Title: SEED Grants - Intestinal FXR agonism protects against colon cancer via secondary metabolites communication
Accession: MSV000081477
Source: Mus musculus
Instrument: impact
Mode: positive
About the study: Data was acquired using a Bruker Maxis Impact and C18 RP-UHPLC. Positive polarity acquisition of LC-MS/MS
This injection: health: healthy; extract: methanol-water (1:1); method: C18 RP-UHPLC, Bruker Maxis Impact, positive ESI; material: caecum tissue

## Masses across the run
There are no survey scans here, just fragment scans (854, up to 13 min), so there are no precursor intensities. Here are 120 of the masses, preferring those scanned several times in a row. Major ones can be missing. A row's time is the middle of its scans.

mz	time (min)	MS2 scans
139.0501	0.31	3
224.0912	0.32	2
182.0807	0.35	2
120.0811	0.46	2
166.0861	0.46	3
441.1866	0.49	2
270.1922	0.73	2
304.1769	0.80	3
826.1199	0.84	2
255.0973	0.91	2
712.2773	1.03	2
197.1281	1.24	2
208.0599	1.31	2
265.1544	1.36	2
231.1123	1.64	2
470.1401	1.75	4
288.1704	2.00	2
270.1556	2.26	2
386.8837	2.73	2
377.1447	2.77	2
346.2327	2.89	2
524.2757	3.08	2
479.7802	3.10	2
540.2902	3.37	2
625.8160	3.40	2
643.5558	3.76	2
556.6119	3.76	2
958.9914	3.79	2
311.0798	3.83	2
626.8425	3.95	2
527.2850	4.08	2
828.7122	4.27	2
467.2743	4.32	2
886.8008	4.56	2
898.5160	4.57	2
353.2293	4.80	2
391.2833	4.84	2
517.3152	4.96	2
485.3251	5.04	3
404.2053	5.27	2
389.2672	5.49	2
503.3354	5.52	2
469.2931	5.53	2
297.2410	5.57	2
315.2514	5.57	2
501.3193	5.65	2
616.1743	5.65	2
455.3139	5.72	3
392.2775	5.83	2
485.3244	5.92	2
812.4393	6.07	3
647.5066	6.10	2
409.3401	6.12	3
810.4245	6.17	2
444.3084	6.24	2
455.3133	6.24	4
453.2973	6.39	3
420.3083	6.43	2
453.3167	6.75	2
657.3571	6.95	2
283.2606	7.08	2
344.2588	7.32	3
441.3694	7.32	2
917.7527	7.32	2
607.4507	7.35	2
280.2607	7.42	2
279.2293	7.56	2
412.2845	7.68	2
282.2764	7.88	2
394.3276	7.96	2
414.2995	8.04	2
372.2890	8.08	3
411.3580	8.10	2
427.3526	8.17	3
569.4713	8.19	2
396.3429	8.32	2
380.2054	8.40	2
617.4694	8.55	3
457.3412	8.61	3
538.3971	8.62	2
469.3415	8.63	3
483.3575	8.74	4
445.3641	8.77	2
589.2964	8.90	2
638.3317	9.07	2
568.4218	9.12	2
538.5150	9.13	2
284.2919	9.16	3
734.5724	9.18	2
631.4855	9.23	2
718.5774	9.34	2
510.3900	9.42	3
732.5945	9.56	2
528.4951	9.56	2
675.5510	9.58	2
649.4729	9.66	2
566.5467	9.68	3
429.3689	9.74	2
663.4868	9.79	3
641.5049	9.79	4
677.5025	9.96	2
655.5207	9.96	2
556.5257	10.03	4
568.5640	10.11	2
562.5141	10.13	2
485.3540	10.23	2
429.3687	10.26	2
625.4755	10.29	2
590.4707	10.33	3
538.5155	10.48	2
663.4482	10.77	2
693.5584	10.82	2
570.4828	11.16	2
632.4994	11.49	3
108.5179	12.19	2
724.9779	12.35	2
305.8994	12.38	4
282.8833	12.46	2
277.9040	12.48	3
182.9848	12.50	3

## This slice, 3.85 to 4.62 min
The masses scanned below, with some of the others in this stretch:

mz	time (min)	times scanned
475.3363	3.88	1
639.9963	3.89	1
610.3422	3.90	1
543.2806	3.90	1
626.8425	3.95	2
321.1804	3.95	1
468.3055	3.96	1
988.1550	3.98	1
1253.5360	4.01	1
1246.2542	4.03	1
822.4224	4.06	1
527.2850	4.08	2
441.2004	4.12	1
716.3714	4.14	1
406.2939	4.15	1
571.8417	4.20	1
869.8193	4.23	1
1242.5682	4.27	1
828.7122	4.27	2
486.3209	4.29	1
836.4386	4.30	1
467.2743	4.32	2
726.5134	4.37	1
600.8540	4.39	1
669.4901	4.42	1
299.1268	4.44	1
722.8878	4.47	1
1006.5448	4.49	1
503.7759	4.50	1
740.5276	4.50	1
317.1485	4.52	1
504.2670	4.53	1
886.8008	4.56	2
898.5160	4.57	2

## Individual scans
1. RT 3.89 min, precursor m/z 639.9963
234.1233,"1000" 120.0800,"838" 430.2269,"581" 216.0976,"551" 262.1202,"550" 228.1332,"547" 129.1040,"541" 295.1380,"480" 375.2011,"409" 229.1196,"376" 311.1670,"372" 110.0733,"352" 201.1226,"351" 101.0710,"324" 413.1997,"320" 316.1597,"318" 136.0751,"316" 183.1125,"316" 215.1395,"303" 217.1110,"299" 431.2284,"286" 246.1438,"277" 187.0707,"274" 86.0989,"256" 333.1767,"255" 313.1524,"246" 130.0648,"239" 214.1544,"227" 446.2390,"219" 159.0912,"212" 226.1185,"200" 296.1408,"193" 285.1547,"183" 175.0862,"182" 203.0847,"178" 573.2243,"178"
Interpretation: Low-mass fragments fit 101.0710 C4H9N2O+.

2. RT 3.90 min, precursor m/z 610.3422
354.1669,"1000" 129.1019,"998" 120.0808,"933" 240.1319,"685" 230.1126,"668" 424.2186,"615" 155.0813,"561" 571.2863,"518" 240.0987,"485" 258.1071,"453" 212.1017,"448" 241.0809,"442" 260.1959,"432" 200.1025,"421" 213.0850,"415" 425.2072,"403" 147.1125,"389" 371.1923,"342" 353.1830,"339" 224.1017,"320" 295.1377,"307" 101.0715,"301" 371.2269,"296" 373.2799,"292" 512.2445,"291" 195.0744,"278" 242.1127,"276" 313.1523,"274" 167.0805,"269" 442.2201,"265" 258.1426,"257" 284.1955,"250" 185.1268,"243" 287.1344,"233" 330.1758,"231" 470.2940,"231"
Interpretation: Low-mass fragments fit 101.0715 C4H9N2O+.

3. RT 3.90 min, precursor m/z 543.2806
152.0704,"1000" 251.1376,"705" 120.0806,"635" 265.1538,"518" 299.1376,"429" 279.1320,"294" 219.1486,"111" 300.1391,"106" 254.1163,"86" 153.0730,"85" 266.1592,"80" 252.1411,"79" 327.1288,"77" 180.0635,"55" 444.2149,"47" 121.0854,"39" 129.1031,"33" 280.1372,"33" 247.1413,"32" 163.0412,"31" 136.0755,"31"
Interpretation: C28H39N4O7+; most likely C28H38N4O7 as [M+H]+. No structure assigned. Estimated probability 0.98. Likely class: Polypeptides.
Annotated peaks: 120.0806: C8H10N+; 152.0704: C8H10NO2+; 219.1486: C13H19N2O+; 251.1376: C13H19N2O3+; 254.1163: C16H16NO2+; 265.1538: C14H21N2O3+; 299.1376: C17H19N2O3+; 327.1288: C13H19N4O6+

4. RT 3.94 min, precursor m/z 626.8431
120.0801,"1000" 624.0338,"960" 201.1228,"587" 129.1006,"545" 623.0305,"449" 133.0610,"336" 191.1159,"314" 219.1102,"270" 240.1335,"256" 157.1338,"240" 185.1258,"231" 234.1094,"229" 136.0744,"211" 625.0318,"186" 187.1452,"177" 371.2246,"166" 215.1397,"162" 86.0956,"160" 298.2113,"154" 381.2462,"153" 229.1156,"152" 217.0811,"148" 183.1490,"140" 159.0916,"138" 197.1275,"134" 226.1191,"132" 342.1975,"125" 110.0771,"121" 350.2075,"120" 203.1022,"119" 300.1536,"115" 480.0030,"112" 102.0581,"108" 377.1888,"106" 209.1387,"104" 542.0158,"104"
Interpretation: Low-mass fragments fit 86.0956 C5H12N+. Commonly read as 86.0956 (leucine or isoleucine immonium), though other structures fit.

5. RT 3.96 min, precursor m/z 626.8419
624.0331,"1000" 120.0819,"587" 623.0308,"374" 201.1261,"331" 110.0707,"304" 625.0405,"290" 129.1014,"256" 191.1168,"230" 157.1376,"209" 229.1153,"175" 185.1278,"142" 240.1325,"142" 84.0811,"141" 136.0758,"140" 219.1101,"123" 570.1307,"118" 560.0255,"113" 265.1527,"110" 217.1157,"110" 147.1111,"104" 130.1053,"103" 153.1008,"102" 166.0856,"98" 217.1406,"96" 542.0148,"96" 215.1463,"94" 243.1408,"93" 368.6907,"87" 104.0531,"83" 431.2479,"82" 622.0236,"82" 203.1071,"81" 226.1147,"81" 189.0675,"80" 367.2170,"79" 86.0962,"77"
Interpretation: Low-mass fragments fit 86.0962 C5H12N+, 84.0811 C5H10N+.

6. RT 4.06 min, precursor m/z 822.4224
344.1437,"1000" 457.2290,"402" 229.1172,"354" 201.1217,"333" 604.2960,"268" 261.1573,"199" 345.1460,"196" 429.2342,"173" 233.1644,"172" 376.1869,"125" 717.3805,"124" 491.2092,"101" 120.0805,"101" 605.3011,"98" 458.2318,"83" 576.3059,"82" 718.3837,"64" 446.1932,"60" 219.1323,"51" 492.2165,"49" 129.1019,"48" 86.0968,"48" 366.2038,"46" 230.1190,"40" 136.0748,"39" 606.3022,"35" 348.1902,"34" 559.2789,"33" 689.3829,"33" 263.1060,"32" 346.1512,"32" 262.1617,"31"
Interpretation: C38H60N7O13+; most likely C38H59N7O13 as [M+H]+. No structure assigned. Estimated probability 0.77.
Annotated peaks: 86.0968: C5H12N+; 120.0805: C8H10N+; 129.1019: C6H13N2O+; 201.1217: C9H17N2O3+; 233.1644: C14H21N2O+; 717.3805: C35H53N6O10+

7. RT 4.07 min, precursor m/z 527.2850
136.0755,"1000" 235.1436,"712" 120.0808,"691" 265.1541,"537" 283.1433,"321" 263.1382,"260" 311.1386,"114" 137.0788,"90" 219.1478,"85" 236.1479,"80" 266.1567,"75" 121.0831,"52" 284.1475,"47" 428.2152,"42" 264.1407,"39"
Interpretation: C28H39N4O6+; most likely C28H38N4O6 as [M+H]+. No structure assigned. Estimated probability 1.00. Likely class: Polypeptides.
Chance of each structure for C28H38N4O6 [M+H]+: CC(C)C(N)C(=O)NC(Cc1ccc(O)cc1)C(=O)NC(Cc1ccccc1)C(=O)NC(C(=O)O)C(C)C (in silico), p=0.19; something else, p=0.81
Annotated peaks: 120.0808: C8H10N+; 136.0755: C8H10NO+; 219.1478: C13H19N2O+; 235.1436: C13H19N2O2+; 263.1382: C14H19N2O3+; 265.1541: C14H21N2O3+; 283.1433: C17H19N2O2+; 311.1386: C18H19N2O3+; 428.2152: C23H30N3O5+

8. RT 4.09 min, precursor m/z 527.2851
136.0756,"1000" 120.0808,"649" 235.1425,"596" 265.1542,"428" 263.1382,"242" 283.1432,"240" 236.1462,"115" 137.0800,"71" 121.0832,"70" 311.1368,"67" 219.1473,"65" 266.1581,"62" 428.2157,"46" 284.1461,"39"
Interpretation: C28H39N4O6+; most likely C28H38N4O6 as [M+H]+. No structure assigned. Estimated probability 1.00. Likely class: Polypeptides.
Chance of each structure for C28H38N4O6 [M+H]+: CC(C)C(N)C(=O)NC(Cc1ccc(O)cc1)C(=O)NC(Cc1ccccc1)C(=O)NC(C(=O)O)C(C)C (in silico), p=0.19; something else, p=0.81
Annotated peaks: 120.0808: C8H10N+; 136.0756: C8H10NO+; 219.1473: C13H19N2O+; 235.1425: C13H19N2O2+; 263.1382: C14H19N2O3+; 265.1542: C14H21N2O3+; 283.1432: C17H19N2O2+; 428.2157: C23H30N3O5+

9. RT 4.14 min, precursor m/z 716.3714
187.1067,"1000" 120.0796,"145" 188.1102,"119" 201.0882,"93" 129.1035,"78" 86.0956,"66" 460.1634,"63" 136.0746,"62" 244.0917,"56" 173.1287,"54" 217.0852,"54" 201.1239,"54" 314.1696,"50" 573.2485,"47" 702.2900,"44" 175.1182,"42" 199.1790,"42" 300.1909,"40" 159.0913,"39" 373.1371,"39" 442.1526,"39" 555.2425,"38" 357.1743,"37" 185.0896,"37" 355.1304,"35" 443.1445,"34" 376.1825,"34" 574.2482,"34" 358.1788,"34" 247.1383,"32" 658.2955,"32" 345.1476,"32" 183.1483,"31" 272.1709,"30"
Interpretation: Low-mass fragments fit 129.1035 C6H13N2O+, 86.0956 C5H12N+.

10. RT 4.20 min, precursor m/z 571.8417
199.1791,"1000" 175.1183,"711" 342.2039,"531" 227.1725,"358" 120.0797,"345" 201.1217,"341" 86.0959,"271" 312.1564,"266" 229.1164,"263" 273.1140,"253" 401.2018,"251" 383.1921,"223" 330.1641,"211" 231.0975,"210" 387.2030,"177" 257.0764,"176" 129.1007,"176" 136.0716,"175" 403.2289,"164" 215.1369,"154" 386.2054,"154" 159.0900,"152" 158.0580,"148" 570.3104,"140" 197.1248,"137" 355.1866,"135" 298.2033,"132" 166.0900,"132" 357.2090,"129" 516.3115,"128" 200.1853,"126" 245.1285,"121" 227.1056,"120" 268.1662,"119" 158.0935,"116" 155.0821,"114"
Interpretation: Low-mass fragments fit 86.0959 C5H12N+. Commonly read as 86.0959 (leucine or isoleucine immonium), though other structures fit.

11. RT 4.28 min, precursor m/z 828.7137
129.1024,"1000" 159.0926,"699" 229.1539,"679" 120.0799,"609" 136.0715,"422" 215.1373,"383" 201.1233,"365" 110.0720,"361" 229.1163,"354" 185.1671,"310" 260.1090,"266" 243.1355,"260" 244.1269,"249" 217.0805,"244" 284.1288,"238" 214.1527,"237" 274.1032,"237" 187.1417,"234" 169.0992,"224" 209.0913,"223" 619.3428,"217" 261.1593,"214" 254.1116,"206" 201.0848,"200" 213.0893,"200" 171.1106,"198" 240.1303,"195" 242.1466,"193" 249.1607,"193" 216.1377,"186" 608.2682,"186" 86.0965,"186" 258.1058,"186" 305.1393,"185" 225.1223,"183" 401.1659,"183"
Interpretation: Low-mass fragments fit 86.0965 C5H12N+. Commonly read as 86.0965 (leucine or isoleucine immonium), though other structures fit.

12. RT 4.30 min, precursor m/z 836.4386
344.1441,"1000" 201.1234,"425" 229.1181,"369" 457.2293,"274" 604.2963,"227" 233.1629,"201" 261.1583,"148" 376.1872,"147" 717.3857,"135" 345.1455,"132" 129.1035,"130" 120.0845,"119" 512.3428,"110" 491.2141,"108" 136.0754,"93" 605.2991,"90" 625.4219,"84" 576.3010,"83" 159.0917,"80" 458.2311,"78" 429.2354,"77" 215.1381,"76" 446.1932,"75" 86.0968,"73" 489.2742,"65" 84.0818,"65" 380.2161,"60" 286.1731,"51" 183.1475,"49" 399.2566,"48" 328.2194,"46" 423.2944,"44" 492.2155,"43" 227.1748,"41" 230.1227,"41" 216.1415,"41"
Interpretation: Mass differences fit C12H20O10 to 512.3428. Low-mass fragments fit 129.1035 C6H13N2O+, 86.0968 C5H12N+, 84.0818 C5H10N+.

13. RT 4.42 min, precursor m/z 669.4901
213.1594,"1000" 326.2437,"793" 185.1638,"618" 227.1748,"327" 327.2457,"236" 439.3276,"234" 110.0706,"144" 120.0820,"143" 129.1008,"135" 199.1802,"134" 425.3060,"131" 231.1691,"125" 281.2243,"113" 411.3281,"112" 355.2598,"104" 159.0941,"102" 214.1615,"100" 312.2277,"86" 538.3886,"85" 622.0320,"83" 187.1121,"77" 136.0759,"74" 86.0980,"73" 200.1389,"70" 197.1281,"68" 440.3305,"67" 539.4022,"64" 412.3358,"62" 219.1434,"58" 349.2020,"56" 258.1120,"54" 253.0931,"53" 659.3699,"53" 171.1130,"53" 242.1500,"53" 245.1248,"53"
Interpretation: C34H65N6O7+; most likely C34H64N6O7 as [M+H]+. No structure assigned. Estimated probability 0.94.
Annotated peaks: 86.0980: C5H12N+; 110.0706: C5H8N3+; 120.0820: C8H10N+; 129.1008: C6H13N2O+; 136.0759: C8H10NO+; 171.1130: C8H15N2O2+; 185.1638: C10H21N2O+; 187.1121: C13H15O+; 197.1281: C10H17N2O2+; 199.1802: C11H23N2O+; 200.1389: C9H18N3O2+; 213.1594: C11H21N2O2+; 219.1434: C8H19N4O3+; 227.1748: C12H23N2O2+; 231.1691: C11H23N2O3+; 242.1500: C11H20N3O3+; 253.0931: C10H13N4O4+; 258.1120: C15H16NO3+

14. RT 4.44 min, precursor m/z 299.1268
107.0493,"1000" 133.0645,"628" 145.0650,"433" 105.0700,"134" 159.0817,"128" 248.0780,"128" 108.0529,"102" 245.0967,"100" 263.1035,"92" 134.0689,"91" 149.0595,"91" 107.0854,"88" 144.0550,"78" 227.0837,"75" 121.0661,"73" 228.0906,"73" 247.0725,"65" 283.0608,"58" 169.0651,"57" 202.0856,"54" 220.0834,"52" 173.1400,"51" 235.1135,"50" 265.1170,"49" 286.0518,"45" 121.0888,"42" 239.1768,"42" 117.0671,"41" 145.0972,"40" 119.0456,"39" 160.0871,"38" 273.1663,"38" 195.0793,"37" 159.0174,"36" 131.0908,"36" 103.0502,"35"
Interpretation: Formula C18H18O4, ion [M+H]+. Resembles Enterolactone (O=C1OCC(Cc2cccc(O)c2)C1Cc1cccc(O)c1) but not peak for peak; possibly an isomer. Belongs to Lignans, neolignans and related compounds / Furanoid lignans.
Annotated peaks: 105.0700: C8H9+; 107.0493: C7H7O+; 121.0661: C8H9O+; 133.0645: C9H9O+; 145.0650: C10H9O+; 149.0595: C9H9O2+; 159.0817: C11H11O+; 235.1135: C17H15O+; 245.0967: C18H13O+; 263.1035: C18H15O2+

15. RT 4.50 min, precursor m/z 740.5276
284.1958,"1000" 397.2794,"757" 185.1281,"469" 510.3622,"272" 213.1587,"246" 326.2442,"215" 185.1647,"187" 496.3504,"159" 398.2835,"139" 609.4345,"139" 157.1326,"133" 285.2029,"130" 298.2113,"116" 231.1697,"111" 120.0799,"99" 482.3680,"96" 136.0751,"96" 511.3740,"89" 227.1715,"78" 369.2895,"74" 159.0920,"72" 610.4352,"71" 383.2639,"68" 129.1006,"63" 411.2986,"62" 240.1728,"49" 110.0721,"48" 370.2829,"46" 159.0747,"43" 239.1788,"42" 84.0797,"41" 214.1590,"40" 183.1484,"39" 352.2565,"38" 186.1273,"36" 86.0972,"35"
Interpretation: C37H70N7O8+; most likely C37H69N7O8 as [M+H]+. No structure assigned. Estimated probability 0.94. Likely class: Carboxylic acids and derivatives.
Annotated peaks: 84.0797: C5H10N+; 120.0799: C8H10N+; 136.0751: C8H10NO+; 157.1326: C8H17N2O+; 159.0920: C10H11N2+; 185.1281: C9H17N2O2+; 185.1647: C10H21N2O+; 213.1587: C11H21N2O2+; 214.1590: C15H20N+; 231.1697: C11H23N2O3+; 239.1788: C18H23+; 240.1728: C17H22N+; 284.1958: C14H26N3O3+; 298.2113: C15H28N3O3+; 369.2895: C24H37N2O+; 496.3504: C25H46N5O5+

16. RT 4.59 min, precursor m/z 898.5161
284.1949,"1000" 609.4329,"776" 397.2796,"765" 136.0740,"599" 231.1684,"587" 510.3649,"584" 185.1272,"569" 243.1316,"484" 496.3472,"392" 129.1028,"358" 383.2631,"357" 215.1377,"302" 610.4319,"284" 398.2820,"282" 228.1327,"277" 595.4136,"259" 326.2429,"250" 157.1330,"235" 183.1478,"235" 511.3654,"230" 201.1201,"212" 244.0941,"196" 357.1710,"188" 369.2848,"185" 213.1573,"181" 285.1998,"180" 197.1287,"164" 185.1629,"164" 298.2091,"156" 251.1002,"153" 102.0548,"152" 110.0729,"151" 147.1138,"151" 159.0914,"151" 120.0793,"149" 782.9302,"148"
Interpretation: Low-mass fragments fit 102.0548 C4H8NO2+.

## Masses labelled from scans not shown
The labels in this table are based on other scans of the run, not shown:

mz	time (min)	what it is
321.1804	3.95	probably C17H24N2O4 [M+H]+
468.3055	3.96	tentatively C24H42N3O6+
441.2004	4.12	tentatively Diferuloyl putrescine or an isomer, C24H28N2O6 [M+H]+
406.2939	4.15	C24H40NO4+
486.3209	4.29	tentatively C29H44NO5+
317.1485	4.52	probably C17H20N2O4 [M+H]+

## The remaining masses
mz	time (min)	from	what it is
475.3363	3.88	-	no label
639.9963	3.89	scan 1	no label
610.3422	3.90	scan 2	no label
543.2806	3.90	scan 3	probably C28H38N4O7 [M+H]+
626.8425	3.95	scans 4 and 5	no label
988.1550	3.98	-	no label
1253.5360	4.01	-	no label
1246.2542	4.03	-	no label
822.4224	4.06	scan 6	probably C38H59N7O13 [M+H]+
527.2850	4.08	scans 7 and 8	probably C28H38N4O6 [M+H]+
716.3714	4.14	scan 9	no label
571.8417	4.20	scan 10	no label
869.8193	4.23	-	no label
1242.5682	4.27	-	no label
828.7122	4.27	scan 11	no label
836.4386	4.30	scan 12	no label
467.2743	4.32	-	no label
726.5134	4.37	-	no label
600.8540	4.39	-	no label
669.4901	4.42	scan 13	probably C34H64N6O7 [M+H]+
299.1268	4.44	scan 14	tentatively Enterolactone or an isomer, C18H18O4 [M+H]+
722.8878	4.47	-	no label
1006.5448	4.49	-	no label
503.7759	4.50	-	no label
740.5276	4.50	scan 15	probably C37H69N7O8 [M+H]+
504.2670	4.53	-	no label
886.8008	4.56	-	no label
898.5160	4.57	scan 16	no label